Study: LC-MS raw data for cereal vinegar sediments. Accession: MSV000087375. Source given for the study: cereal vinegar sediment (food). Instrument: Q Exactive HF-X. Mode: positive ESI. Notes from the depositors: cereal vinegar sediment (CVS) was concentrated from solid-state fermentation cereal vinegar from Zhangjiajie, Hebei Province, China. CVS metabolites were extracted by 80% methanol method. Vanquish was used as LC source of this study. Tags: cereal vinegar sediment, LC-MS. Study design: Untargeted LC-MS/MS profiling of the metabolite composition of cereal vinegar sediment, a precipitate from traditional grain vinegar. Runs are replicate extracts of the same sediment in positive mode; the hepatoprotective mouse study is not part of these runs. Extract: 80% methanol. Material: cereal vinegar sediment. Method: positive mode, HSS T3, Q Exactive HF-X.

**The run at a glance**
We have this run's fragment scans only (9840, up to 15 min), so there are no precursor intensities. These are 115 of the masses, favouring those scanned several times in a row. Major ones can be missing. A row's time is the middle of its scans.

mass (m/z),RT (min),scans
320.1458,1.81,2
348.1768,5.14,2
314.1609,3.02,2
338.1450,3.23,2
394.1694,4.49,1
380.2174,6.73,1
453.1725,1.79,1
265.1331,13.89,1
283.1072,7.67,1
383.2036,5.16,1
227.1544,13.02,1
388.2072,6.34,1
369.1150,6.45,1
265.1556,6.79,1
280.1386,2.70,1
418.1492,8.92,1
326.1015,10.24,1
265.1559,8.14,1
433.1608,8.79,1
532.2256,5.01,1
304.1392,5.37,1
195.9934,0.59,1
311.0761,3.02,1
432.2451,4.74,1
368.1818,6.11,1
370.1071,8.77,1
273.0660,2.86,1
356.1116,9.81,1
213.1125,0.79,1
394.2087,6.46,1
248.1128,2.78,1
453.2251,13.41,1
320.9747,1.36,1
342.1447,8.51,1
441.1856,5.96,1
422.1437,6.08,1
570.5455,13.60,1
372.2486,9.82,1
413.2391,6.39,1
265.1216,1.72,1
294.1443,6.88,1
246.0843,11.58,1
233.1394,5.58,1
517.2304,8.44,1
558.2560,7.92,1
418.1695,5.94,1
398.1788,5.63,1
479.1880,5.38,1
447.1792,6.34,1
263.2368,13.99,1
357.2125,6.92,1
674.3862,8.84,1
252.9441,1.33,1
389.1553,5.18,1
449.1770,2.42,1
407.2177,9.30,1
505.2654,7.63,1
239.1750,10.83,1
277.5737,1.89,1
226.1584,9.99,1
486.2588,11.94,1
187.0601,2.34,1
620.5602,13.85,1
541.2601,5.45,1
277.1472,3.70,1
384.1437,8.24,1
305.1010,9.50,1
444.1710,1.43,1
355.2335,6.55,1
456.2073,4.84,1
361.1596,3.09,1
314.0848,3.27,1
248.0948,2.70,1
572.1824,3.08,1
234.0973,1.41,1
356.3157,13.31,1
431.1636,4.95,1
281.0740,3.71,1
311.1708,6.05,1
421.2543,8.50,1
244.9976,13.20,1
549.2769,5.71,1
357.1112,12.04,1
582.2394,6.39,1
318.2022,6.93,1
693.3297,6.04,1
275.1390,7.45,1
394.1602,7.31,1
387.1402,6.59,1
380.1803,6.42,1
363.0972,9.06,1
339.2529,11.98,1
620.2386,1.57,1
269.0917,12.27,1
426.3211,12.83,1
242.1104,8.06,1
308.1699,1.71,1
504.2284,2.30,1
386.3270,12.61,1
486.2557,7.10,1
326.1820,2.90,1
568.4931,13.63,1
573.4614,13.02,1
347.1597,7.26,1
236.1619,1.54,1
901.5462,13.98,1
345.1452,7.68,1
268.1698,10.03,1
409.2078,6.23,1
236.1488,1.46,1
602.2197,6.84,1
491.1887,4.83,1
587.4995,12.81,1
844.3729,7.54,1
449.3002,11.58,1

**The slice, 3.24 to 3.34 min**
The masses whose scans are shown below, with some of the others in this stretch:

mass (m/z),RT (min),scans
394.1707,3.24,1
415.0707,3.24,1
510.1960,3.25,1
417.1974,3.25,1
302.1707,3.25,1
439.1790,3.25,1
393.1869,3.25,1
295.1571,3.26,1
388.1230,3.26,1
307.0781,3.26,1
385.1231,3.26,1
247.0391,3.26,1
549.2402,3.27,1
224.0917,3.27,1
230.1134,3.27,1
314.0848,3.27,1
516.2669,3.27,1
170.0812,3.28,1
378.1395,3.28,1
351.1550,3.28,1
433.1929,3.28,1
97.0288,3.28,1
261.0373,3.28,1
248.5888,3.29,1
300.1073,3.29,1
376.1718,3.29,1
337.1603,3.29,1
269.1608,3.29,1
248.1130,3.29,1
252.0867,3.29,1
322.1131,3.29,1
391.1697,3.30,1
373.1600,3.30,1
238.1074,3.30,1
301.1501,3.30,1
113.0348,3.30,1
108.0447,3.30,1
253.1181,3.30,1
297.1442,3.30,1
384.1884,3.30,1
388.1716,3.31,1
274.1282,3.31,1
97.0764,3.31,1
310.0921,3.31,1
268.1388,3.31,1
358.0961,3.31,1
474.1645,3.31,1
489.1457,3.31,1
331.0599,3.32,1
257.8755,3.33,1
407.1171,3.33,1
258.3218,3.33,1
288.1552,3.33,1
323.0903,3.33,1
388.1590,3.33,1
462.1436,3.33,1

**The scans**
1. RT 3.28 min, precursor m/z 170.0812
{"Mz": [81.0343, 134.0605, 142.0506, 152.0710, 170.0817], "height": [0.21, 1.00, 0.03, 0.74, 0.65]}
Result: The ion is C8H12NO3+.

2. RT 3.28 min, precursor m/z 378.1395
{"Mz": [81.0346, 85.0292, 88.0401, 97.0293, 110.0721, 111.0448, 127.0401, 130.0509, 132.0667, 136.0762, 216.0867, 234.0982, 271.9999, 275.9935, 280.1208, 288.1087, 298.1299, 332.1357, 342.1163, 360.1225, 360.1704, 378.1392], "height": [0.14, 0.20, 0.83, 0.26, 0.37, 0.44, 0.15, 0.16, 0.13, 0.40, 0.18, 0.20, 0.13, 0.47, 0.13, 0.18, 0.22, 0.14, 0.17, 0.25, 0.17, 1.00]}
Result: Neutral losses: CH2O2 to 332.1357, C6H10O5 to 216.0867. Assigned ions: 111.0448 C6H7O2+, 88.0401 C3H6NO2+. Best ion formula, uncertain: C15H24NO10+.

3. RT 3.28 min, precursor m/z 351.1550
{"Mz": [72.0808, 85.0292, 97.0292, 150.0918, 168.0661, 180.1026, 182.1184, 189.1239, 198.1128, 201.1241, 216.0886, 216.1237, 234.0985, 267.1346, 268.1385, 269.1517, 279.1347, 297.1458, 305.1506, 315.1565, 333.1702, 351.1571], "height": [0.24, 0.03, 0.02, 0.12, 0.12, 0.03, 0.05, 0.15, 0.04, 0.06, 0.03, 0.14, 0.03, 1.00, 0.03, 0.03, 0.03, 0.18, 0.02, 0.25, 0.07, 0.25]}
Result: Peaks explained: 297.1458 C14H21N2O5+, 267.1346 C13H19N2O4+, 189.1239 C8H17N2O3+, 72.0808 C4H10N+. Formula only (level 4): C17H22N2O6, [M+H]+.

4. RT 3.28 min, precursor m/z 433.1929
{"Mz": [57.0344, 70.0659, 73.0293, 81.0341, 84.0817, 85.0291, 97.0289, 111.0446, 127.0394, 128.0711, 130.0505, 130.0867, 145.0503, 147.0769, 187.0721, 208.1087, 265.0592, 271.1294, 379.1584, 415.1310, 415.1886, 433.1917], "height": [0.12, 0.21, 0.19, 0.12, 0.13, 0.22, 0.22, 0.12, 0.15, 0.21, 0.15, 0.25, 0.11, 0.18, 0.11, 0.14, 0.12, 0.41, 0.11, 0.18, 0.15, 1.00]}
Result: Small ions: 130.0867 C6H12NO2+, 128.0711 C6H10NO2+, 97.0289 C5H5O2+, 85.0291 C4H5O2+, 70.0659 C4H8N+. Often a marker: 70.0659 (proline immonium); isomers are possible. Candidate ion formulas, none certain: C17H29N4O9+, score 0.24.

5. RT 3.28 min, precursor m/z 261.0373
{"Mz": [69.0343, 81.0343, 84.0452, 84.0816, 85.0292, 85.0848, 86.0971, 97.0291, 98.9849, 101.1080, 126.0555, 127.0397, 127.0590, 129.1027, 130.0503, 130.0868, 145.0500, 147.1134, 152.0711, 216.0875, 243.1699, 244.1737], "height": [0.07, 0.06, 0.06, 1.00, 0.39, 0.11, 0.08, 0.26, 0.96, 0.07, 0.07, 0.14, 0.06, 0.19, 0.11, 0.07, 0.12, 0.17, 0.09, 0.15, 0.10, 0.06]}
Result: Neutral losses: C6H10O5 to 98.9849. Small ions: 130.0503 C5H8NO3+, 127.0397 C6H7O3+, 97.0291 C5H5O2+, 85.0292 C4H5O2+, 84.0816 C5H10N+. Often a marker: 84.0816 (lysine or pipecolate immonium); isomers are possible.

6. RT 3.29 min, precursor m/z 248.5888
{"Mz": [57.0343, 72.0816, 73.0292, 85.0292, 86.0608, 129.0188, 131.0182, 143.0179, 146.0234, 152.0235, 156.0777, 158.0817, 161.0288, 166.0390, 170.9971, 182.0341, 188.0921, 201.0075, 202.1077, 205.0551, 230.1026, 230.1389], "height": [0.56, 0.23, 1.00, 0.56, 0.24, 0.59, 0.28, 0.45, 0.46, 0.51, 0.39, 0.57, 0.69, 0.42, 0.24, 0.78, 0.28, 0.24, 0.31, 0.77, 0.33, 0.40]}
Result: Unassigned.

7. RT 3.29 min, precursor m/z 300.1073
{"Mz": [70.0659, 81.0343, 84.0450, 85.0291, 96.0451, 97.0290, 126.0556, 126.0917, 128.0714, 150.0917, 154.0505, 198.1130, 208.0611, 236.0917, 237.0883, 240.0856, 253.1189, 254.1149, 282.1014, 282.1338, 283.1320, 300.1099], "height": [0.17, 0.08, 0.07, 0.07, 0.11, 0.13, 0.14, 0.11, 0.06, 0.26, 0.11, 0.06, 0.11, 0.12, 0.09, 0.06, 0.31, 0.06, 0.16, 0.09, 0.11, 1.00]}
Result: Neutral losses: CH2O2 + H2O to 236.0917, C6H10O4 to 154.0505, C8H13NO5 to 97.0290. Fragments: 150.0917 C9H12NO+, 70.0659 C4H8N+. Best ion formula, uncertain: C13H18NO7+.

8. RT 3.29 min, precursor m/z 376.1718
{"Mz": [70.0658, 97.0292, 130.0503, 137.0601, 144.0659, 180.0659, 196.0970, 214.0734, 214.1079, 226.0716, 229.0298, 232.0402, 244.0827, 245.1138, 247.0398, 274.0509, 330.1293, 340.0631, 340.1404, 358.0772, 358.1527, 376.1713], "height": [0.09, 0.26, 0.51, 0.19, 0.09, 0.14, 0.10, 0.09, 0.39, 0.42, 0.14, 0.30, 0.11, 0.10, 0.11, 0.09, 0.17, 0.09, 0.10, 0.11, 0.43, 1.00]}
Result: Small ions: 144.0659 C6H10NO3+, 130.0503 C5H8NO3+, 97.0292 C5H5O2+, 70.0658 C4H8N+. Often a marker: 70.0658 (proline immonium); isomers are possible.

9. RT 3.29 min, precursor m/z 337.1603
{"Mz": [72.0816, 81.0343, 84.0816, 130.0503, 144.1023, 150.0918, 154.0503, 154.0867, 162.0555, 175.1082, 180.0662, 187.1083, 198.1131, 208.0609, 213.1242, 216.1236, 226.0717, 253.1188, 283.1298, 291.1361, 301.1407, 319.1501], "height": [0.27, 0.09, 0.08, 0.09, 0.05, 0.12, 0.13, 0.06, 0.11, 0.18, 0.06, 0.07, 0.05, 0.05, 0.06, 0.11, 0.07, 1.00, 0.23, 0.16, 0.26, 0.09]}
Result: C13H25N2O8+; most likely C13H24N2O8 as [M+H]+. No structure assigned.

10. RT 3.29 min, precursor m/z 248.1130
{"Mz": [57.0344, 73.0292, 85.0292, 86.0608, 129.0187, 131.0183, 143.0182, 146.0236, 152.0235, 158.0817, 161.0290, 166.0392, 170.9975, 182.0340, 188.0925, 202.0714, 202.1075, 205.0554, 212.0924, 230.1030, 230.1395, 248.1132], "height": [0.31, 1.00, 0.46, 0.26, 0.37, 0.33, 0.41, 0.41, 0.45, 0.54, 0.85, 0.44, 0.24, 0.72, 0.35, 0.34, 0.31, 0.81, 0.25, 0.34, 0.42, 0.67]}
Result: Neutral losses: H2O to 230.1030, CH2O2 to 202.1075, C2H6O to 202.0714, C2H4O2 to 188.0925. Tentatively Linamarin, CC(C)(C#N)OC1OC(CO)C(O)C(O)C1O or a related isomer (C10H17NO6, [M+H]+).

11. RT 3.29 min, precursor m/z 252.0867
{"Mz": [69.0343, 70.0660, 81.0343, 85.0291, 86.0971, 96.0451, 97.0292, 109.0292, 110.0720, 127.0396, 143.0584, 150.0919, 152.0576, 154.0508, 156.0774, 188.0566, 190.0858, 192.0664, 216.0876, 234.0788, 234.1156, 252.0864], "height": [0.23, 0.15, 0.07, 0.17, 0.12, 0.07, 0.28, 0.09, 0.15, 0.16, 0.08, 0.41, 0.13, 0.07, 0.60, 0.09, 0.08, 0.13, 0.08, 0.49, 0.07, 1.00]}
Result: Neutral losses: C2H4O2 to 192.0664. Best ion formula, uncertain: C12H14NO5+.

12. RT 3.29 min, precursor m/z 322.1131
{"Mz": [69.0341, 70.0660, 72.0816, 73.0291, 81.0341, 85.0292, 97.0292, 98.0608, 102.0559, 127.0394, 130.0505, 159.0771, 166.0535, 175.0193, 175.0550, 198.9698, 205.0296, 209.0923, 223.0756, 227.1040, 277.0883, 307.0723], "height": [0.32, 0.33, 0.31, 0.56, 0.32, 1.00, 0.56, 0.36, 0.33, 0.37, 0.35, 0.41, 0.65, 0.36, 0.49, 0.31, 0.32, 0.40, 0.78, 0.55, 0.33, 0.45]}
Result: Assigned product ions: 127.0394 C6H7O3+, 97.0292 C5H5O2+, 85.0292 C4H5O2+, 73.0291 C3H5O2+. Best ion formula, uncertain: C12H20NO9+.

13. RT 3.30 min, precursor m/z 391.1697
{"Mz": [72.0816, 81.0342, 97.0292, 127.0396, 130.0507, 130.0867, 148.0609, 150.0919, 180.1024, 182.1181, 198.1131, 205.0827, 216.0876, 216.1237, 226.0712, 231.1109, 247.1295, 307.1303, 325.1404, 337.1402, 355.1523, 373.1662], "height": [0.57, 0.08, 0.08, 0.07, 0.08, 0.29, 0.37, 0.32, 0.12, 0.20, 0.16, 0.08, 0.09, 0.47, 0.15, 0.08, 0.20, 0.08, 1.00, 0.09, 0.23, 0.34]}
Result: Small ions: 150.0919 C9H12NO+, 130.0867 C6H12NO2+, 130.0507 C5H8NO3+, 81.0342 C5H5O+, 72.0816 C4H10N+. Candidate ion formulas, none certain: C16H27N2O9+, score 0.08.

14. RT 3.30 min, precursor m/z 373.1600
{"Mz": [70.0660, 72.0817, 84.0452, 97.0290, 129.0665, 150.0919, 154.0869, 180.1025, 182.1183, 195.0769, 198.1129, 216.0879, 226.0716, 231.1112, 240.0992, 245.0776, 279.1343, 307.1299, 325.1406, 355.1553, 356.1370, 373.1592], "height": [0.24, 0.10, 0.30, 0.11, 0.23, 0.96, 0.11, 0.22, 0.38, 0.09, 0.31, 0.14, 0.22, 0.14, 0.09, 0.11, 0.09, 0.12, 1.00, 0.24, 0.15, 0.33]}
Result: Best ion formula, uncertain: C16H25N2O8+.

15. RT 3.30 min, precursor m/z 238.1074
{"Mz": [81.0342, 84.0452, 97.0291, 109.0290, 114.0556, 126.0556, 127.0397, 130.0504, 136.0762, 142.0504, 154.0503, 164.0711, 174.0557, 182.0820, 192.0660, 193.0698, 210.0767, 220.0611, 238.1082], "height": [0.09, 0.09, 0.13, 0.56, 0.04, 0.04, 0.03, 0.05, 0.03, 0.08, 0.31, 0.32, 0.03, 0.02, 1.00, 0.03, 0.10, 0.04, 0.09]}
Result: Peaks explained: 192.0660 C10H10NO3+, 164.0711 C9H10NO2+, 154.0503 C7H8NO3+, 109.0290 C6H5O2+. C12H16NO4+; most likely C12H15NO4 as [M+H]+. No structure assigned.

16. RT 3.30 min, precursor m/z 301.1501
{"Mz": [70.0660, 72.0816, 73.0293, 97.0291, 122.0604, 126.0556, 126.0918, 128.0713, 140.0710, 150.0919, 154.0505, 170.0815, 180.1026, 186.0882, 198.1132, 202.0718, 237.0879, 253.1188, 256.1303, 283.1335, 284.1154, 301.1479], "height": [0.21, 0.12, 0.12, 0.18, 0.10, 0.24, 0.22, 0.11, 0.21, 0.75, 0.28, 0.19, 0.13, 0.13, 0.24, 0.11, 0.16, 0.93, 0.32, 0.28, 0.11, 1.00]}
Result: Neutral losses: CH3NO to 256.1303. Small ions: 154.0505 C7H8NO3+, 140.0710 C7H10NO2+, 126.0918 C7H12NO+, 126.0556 C6H8NO2+, 70.0660 C4H8N+. Often a marker: 70.0660 (proline immonium); isomers are possible. Candidate ion formulas, none certain: C12H21N4O5+, score 0.19.

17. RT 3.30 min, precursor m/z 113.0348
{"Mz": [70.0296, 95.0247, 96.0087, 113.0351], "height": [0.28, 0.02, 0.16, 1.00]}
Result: Neutral losses: NH3 to 96.0087, HNCO to 70.0296. Likely Uracil, O=c1cc[nH]c(=O)[nH]1 or a close isomer (C4H4N2O2, [M+H]+). Class: Diazines.
Chance of each structure for C4H4N2O2 [M+H]+:
  Uracil, O=c1cc[nH]c(=O)[nH]1 0.40
  none of these 0.60

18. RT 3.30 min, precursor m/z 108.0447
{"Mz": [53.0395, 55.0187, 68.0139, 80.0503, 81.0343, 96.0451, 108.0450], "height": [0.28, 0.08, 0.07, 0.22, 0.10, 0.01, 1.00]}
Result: Neutral losses: HCN to 81.0343, CO to 80.0503. Assigned product ions: 81.0343 C5H5O+, 80.0503 C5H6N+, 55.0187 C3H3O+, 53.0395 C4H5+. Best ion formula, uncertain: C6H6NO+.
Chance of each structure for C6H7NO2 [M+H-H2O]+:
  3-amino-4-hydroxycyclohexa-2,5-dien-1-one, NC1=CC(=O)C=CC1O 0.17
  6-(hydroxymethyl)pyridin-3-ol, OCc1ccc(O)cn1 0.07
  2-(hydroxymethyl)-3H-pyridin-4-one, O=C1C=CN=C(CO)C1 0.05
  none of these 0.71

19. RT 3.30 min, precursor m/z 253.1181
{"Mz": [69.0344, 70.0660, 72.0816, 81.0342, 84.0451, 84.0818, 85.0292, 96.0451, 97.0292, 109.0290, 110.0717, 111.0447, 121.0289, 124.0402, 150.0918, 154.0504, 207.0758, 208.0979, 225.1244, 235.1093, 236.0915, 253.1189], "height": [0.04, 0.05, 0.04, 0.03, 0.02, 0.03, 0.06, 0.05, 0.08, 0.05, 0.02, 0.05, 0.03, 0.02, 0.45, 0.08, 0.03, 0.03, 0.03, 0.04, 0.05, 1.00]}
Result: The ion is C12H17N2O4+.

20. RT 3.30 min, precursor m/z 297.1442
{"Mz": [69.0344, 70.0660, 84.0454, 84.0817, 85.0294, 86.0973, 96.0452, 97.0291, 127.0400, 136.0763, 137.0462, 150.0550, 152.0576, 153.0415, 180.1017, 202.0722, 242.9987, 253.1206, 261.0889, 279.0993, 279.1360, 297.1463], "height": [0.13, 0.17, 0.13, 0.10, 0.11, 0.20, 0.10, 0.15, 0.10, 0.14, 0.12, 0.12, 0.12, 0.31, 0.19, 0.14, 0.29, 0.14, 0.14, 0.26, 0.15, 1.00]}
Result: Neutral losses: H2O to 279.1360. Assigned ions: 97.0291 C5H5O2+, 86.0973 C5H12N+, 70.0660 C4H8N+. Best ion formula, uncertain: C14H21N2O5+.

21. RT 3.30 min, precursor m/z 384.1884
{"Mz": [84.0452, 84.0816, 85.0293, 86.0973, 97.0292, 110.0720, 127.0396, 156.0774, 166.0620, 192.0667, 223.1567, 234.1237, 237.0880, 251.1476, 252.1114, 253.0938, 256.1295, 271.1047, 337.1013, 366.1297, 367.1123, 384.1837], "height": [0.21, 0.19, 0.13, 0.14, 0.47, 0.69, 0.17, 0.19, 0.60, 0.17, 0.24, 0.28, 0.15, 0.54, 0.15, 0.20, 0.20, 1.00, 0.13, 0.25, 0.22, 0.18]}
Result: Fragment formulas: 271.1047 C10H15N4O5+, 166.0620 C7H8N3O2+, 110.0720 C5H8N3+, 97.0292 C5H5O2+. Best ion formula, uncertain: C16H26N5O6+.

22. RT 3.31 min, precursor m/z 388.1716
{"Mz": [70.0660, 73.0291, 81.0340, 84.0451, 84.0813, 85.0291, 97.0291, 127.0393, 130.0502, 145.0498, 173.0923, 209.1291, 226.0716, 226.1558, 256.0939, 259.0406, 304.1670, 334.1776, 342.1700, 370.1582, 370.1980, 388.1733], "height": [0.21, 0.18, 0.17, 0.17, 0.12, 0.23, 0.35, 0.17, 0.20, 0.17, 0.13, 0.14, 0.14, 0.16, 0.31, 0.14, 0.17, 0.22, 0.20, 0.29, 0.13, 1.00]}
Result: Small ions: 130.0502 C5H8NO3+, 97.0291 C5H5O2+, 85.0291 C4H5O2+, 73.0291 C3H5O2+, 70.0660 C4H8N+. Often a marker: 70.0660 (proline immonium); isomers are possible.

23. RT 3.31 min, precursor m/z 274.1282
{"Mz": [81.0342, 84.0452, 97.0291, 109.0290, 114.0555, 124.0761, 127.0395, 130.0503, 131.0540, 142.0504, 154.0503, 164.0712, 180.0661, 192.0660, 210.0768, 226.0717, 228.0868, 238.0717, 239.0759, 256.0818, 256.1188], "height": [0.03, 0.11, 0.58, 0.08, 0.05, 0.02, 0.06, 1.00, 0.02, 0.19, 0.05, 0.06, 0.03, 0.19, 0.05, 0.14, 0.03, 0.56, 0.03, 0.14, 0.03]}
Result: Best ion formula, uncertain: C12H20NO6+.

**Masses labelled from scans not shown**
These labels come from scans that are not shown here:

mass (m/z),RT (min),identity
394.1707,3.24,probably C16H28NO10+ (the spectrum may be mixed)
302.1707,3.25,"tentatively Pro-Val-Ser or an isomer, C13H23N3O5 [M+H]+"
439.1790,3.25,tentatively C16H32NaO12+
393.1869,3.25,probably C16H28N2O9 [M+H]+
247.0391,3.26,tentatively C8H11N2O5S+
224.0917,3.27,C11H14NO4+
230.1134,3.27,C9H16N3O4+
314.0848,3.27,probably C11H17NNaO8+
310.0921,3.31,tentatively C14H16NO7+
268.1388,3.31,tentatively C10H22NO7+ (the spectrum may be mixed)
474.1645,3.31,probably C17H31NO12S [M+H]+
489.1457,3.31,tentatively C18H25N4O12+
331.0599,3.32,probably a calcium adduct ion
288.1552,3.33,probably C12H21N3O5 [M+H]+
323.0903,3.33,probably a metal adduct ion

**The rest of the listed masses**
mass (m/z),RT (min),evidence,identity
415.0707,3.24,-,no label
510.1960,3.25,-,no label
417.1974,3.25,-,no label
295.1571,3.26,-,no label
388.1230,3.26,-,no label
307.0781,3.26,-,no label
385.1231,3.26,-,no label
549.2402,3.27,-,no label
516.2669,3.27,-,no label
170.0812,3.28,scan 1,C8H12NO3+
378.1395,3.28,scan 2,tentatively C15H24NO10+
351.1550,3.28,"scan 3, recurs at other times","probably C17H22N2O6 [M+H]+ (perhaps background, or a peak's tail)"
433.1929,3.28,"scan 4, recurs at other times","no label (perhaps background, or a peak's tail)"
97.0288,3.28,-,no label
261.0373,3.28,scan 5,no label
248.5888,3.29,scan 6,no label
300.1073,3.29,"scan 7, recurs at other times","tentatively C13H18NO7+ (perhaps background, or a peak's tail)"
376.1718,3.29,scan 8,no label
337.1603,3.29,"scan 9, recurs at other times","probably C13H24N2O8 [M+H]+ (perhaps background, or a peak's tail)"
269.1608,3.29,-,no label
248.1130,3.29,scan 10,"tentatively Linamarin or an isomer, C10H17NO6 [M+H]+"
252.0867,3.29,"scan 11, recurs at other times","tentatively C12H14NO5+ (perhaps background, or a peak's tail)"
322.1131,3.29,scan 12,tentatively C12H20NO9+
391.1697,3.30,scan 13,no label
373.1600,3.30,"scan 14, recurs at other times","tentatively C16H25N2O8+ (perhaps background, or a peak's tail)"
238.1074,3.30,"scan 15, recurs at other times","probably C12H15NO4 [M+H]+ (perhaps background, or a peak's tail)"
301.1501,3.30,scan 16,no label
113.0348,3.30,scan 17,"likely Uracil or an isomer, C4H4N2O2 [M+H]+"
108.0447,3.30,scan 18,tentatively C6H6NO+
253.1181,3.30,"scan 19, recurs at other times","C12H17N2O4+ (perhaps background, or a peak's tail)"
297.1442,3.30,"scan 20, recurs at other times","tentatively C14H21N2O5+ (perhaps background, or a peak's tail)"
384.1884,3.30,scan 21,tentatively C16H26N5O6+
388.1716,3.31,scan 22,no label
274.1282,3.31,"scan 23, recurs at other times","tentatively C12H20NO6+ (perhaps background, or a peak's tail)"
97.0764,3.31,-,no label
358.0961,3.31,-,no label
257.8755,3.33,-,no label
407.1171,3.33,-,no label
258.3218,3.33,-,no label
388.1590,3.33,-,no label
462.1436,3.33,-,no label